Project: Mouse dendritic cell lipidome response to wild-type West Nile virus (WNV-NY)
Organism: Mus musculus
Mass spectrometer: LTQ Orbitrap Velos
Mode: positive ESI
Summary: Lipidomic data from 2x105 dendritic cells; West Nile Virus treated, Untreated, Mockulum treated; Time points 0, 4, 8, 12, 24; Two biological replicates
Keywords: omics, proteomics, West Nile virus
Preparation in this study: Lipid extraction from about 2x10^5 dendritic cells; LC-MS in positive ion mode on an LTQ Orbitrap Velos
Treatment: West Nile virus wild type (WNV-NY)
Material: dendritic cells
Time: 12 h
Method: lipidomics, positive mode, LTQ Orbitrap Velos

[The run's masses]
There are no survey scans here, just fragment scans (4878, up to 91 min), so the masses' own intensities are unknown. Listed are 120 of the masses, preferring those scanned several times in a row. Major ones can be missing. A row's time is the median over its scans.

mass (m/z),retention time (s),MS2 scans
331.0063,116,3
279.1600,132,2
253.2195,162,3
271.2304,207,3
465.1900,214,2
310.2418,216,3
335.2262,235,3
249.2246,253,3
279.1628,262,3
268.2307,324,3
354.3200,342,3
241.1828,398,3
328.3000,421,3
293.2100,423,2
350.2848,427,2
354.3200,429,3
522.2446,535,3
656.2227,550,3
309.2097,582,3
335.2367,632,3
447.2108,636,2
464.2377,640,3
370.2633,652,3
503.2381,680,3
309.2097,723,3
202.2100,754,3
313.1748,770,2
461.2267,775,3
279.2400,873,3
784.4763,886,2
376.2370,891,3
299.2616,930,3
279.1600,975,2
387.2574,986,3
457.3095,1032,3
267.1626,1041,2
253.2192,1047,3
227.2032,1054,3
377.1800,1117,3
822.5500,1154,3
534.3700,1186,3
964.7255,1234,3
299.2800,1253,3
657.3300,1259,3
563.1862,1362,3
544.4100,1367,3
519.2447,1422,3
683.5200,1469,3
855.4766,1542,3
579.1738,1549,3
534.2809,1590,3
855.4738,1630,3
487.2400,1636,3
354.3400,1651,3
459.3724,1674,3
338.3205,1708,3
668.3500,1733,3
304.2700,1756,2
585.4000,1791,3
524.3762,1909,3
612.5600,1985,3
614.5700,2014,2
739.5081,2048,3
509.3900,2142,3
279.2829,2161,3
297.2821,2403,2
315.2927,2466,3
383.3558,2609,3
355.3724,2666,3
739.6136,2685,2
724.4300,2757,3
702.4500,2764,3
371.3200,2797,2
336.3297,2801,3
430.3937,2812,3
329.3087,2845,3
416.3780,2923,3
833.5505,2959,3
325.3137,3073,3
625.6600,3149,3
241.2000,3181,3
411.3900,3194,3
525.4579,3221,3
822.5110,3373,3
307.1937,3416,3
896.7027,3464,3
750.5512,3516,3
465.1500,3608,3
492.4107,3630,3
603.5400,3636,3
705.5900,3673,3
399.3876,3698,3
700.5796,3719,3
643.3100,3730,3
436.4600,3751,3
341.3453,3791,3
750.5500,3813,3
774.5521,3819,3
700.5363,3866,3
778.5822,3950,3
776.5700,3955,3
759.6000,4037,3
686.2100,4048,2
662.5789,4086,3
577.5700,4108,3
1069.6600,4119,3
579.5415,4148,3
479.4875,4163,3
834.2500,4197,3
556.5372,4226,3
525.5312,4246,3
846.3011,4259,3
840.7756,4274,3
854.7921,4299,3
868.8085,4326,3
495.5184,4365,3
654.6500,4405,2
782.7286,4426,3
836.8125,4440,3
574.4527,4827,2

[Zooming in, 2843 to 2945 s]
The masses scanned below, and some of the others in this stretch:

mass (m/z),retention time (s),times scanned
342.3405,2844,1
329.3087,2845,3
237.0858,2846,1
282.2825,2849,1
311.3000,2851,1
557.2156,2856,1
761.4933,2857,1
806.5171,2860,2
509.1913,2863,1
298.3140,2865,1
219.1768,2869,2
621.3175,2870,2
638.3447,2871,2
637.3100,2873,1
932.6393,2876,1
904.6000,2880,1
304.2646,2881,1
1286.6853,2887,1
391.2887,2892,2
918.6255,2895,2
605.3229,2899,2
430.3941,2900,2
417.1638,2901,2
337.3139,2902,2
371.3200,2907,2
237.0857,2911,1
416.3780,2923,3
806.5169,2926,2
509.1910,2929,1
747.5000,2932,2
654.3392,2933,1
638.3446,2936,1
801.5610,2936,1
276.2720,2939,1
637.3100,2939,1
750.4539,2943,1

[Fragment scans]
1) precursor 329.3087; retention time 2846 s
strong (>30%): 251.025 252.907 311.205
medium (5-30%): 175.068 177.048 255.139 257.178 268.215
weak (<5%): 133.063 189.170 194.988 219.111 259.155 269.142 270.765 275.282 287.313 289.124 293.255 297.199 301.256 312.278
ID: Ion formula probably C20H41O3+. Another ion of the same compound would help confirm this. Much of the strong signal is not assigned to this ion.

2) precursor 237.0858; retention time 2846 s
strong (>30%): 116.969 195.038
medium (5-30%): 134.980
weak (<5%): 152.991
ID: Likely calcium adduct ion: CaC8H21O3S+.

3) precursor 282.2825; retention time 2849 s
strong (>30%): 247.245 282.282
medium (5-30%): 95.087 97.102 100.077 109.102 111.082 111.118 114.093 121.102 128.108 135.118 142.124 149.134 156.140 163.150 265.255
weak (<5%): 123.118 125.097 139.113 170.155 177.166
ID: A weak lead: FA 18:1 amide, C18H35NO, [M+H]+.
Assigned peaks:
- 282.282: C18H36NO+ (precursor)
- 265.255: C18H33O+
- 247.245: C18H31+
- 170.155: C10H20NO+
- 156.140: C9H18NO+
- 149.134: C11H17+
- 142.124: C8H16NO+
- 139.113: C9H15O+
- 135.118: C10H15+
- 128.108: C7H14NO+
- 125.097: C8H13O+
- 123.118: C9H15+
- 121.102: C9H13+
- 114.093: C6H12NO+
- 111.118: C8H15+
- 111.082: C7H11O+
- 109.102: C8H13+
- 100.077: C5H10NO+
- 97.102: C7H13+
- 95.087: C7H11+

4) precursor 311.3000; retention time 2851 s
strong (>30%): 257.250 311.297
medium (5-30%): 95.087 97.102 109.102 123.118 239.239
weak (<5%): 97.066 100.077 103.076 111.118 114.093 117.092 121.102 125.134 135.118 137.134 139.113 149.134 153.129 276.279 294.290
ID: The ion is C20H39O2+.
Assigned peaks:
- 311.297: C20H39O2+ (precursor)
- 257.250: C16H33O2+
- 239.239: C16H31O+
- 149.134: C11H17+
- 137.134: C10H17+
- 135.118: C10H15+
- 123.118: C9H15+
- 121.102: C9H13+
- 111.118: C8H15+
- 109.102: C8H13+
- 103.076: C5H11O2+
- 97.102: C7H13+
- 95.087: C7H11+

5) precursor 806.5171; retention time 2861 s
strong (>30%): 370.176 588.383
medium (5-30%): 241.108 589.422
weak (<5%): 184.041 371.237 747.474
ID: Likely formula C48H69N3O6 ([M+Na]+, ion C48H69N3NaO6+). Likely class: Benzene and substituted derivatives. A better scan would help confirm this.

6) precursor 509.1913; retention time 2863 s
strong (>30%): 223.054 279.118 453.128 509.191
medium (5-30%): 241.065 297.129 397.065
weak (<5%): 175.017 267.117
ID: Likely metal adduct ion.

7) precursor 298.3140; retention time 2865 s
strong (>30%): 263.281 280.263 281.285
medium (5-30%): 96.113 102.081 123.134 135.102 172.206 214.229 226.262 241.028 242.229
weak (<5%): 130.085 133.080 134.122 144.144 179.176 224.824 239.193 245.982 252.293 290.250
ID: Ion formula probably C19H40NO+.

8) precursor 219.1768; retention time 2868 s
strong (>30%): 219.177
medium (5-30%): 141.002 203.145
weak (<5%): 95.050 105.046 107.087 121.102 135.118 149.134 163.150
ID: Likely formula C15H22O ([M+H]+, ion C15H23O+).

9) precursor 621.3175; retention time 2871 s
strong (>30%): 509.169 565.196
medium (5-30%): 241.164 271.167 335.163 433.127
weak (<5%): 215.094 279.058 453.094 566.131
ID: The ion is C33H51O7P2+. A better scan would help confirm this. Much of the strong signal is not assigned to this ion.

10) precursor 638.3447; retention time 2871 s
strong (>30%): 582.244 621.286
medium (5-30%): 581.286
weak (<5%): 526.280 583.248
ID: Ion formula probably C33H54NO7P2+. Another ion of the same compound would help confirm this. Much of the strong signal is not assigned to this ion.

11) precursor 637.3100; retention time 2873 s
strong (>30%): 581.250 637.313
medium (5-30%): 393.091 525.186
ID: Mass differences fit C4H8 to 581.250. Candidate ion formulas, none certain: C29H49O15+, score 0.33. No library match.

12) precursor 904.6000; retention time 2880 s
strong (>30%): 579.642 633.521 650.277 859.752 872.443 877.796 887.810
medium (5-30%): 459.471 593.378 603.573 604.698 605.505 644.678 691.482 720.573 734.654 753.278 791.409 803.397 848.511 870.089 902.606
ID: Ion formula probably C47H87NO13P+. Much of the strong signal is not assigned to this ion.

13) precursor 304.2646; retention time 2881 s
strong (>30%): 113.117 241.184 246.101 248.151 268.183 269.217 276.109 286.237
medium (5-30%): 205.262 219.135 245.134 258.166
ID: The ion is C18H35NNaO+. Another ion of the same compound would help confirm this.

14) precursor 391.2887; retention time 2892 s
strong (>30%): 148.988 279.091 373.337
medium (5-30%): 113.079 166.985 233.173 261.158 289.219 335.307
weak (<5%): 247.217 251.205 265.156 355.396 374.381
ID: Ion formula probably C24H39O4+. A better scan would help confirm this. Much of the strong signal is not assigned to this ion.

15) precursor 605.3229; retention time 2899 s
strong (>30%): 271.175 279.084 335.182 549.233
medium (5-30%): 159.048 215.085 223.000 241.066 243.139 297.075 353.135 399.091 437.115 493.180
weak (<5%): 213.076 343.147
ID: [M+H]+ of C33H50O6P2, probably Bis (2,4-di-tert-butylphenyl) pentaerythritol diphosphite, CC(C)(C)c1ccc(OP2OCC3(CO2)COP(Oc2ccc(C(C)(C)C)cc2C(C)(C)C)OC3)c(C(C)(C)C)c1. Likely class: Benzene and substituted derivatives. A better scan would help confirm this.
Assigned peaks:
- 215.085: C10H16O3P+
Candidates for C33H50O6P2 [M+H]+, with the chance of each:
- Bis (2,4-di-tert-butylphenyl) pentaerythritol diphosphite, CC(C)(C)c1ccc(OP2OCC3(CO2)COP(Oc2ccc(C(C)(C)C)cc2C(C)(C)C)OC3)c(C(C)(C)C)c1 73%
- none of these 27%

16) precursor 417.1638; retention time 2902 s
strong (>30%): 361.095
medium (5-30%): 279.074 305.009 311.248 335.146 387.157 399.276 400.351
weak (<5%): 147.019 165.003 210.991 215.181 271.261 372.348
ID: The ion is C19H31O6P2+. A better scan would help confirm this.

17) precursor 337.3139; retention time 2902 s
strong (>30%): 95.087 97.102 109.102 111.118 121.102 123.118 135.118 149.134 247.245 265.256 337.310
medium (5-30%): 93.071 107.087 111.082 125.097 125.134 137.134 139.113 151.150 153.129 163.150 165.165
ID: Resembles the [M+H]+ spectrum of FA 18:1 ethyl ester (m/z 311.2945); the precursor differs by +C2H2. Formula C22H40O2, [M+H]+. Reads as C2H2 more (two carbons and a double bond). Treat the relationship as a lead only.
Assigned peaks:
- 337.310: C22H41O2+ (precursor)
- 265.256: C18H33O+
- 247.245: C18H31+
- 165.165: C12H21+
- 163.150: C12H19+
- 153.129: C10H17O+
- 151.150: C11H19+
- 149.134: C11H17+
- 139.113: C9H15O+
- 137.134: C10H17+
- 135.118: C10H15+
- 125.134: C9H17+
- 125.097: C8H13O+
- 123.118: C9H15+
- 121.102: C9H13+
- 111.118: C8H15+
- 111.082: C7H11O+
- 109.102: C8H13+
- 107.087: C8H11+
- 97.102: C7H13+
- 95.087: C7H11+
- 93.071: C7H9+

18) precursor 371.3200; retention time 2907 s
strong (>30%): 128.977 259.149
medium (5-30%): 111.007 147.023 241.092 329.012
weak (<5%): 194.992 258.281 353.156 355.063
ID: The ion is C22H43O4+. A better scan would help confirm this. Much of the strong signal is not assigned to this ion.

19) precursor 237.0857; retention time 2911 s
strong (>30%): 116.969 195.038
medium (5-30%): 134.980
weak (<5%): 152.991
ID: Likely calcium adduct ion: CaC8H21O3S+.

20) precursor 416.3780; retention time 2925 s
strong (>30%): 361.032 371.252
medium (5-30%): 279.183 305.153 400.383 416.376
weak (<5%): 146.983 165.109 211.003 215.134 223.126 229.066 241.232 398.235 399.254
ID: Ion formula probably C24H50NO4+. A better scan would help confirm this. Much of the strong signal is not assigned to this ion.

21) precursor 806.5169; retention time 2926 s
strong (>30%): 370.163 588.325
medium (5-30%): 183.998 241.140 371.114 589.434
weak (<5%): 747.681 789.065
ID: Likely formula C48H69N3O6 ([M+Na]+, ion C48H69N3NaO6+). Likely class: Benzene and substituted derivatives. A better scan would help confirm this.
Assigned peaks:
- 588.325: C36H43N3NaO3+
- 371.114: C27H15O2+
- 241.140: C8H21N2O6+
- 183.998: C3H3N3NaO5+

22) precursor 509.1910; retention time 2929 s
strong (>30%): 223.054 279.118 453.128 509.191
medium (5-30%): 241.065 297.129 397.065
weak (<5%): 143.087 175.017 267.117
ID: Likely metal adduct ion.

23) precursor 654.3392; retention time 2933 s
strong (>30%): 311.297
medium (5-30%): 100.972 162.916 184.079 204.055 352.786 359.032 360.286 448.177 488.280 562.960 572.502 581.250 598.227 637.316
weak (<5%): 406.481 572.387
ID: Candidate ion formulas, none certain: C30H56NO10S2+, score 0.22. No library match.

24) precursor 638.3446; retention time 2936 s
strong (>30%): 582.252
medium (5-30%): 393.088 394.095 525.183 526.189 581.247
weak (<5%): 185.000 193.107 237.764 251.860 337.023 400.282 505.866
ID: Ion formula probably C33H54NO7P2+. Another ion of the same compound would help confirm this. Much of the strong signal is not assigned to this ion.

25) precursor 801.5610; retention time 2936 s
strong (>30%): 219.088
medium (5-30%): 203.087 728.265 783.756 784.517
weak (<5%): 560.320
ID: Ion formula probably C48H73N4O6+. Another ion of the same compound would help confirm this.
Assigned peaks:
- 203.087: C16H11+

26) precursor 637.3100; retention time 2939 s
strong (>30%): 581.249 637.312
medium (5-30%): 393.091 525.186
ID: Mass differences fit C4H8 to 581.249. Candidate ion formulas, none certain: C29H49O15+, score 0.33. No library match.

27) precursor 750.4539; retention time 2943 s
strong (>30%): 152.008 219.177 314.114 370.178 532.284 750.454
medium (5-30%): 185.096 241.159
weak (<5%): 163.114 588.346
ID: Likely formula C44H61N3O6 ([M+Na]+, ion C44H61N3NaO6+).
Assigned peaks:
- 750.454: C44H61N3NaO6+ (precursor)
- 152.008: C3H3N3NaO3+
Candidates for C44H61N3O6 [M+Na]+, with the chance of each:
- CC(C)(C)c1cc(Cn2c(=O)n(Cc3cc(C(C)(C)C)c(O)c(C(C)(C)C)c3)c(=O)n(Cc3cc(C(C)(C)C)c(O)c(C(C)(C)C)c3)c2=O)ccc1O 24%
- CCCCc1cc(O)ccc1Cn1c(=O)n(Cc2cc(CCCC)c(O)c(CCCC)c2)c(=O)n(Cc2cc(CCCC)c(O)c(CCCC)c2)c1=O 3%
- none of these 73%

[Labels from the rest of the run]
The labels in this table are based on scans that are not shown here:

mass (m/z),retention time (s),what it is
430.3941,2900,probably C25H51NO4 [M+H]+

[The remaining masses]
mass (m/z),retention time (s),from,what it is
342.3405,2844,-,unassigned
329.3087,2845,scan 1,tentatively C20H41O3+ (the spectrum may be mixed)
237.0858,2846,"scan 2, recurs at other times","probably a calcium adduct ion (perhaps background, or a peak's tail)"
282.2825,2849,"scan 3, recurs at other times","tentatively FA 18:1 amide, C18H35NO [M+H]+, usually a lab contaminant (perhaps background, or a peak's tail)"
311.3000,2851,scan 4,C20H39O2+
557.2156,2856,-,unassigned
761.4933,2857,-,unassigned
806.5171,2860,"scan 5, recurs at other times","probably C48H69N3O6 [M+Na]+ (perhaps background, or a peak's tail)"
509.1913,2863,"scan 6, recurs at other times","probably a metal adduct ion (perhaps background, or a peak's tail)"
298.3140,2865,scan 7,tentatively C19H40NO+
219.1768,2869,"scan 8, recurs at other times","probably C15H22O [M+H]+ (perhaps background, or a peak's tail)"
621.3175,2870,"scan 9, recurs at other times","probably C33H51O7P2+ (the spectrum may be mixed) (perhaps background, or a peak's tail)"
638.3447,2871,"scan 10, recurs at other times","tentatively C33H54NO7P2+ (the spectrum may be mixed) (perhaps background, or a peak's tail)"
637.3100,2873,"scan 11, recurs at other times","unassigned (perhaps background, or a peak's tail)"
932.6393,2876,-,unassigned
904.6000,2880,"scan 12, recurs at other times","tentatively C47H87NO13P+ (the spectrum may be mixed) (perhaps background, or a peak's tail)"
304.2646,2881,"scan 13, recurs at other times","probably C18H35NNaO+ (perhaps background, or a peak's tail)"
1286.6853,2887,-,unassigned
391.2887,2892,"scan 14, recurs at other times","tentatively C24H39O4+ (the spectrum may be mixed) (perhaps background, or a peak's tail)"
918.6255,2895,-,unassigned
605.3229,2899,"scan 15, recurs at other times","likely Bis (2,4-di-tert-butylphenyl) pentaerythritol diphosphite, C33H50O6P2 [M+H]+, usually a lab contaminant (perhaps background, or a peak's tail)"
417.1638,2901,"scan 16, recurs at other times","probably C19H31O6P2+ (perhaps background, or a peak's tail)"
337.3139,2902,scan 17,probably C22H40O2 [M+H]+
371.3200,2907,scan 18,probably C22H43O4+ (the spectrum may be mixed)
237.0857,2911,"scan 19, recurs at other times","probably a calcium adduct ion (perhaps background, or a peak's tail)"
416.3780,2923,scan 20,tentatively C24H50NO4+ (the spectrum may be mixed)
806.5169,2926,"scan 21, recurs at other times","probably C48H69N3O6 [M+Na]+ (perhaps background, or a peak's tail)"
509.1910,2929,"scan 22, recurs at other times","probably a metal adduct ion (perhaps background, or a peak's tail)"
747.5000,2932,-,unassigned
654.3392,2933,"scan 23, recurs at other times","unassigned (perhaps background, or a peak's tail)"
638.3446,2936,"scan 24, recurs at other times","tentatively C33H54NO7P2+ (the spectrum may be mixed) (perhaps background, or a peak's tail)"
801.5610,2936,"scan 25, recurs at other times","tentatively C48H73N4O6+ (perhaps background, or a peak's tail)"
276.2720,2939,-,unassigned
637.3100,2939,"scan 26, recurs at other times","unassigned (perhaps background, or a peak's tail)"
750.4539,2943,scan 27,probably C44H61N3O6 [M+Na]+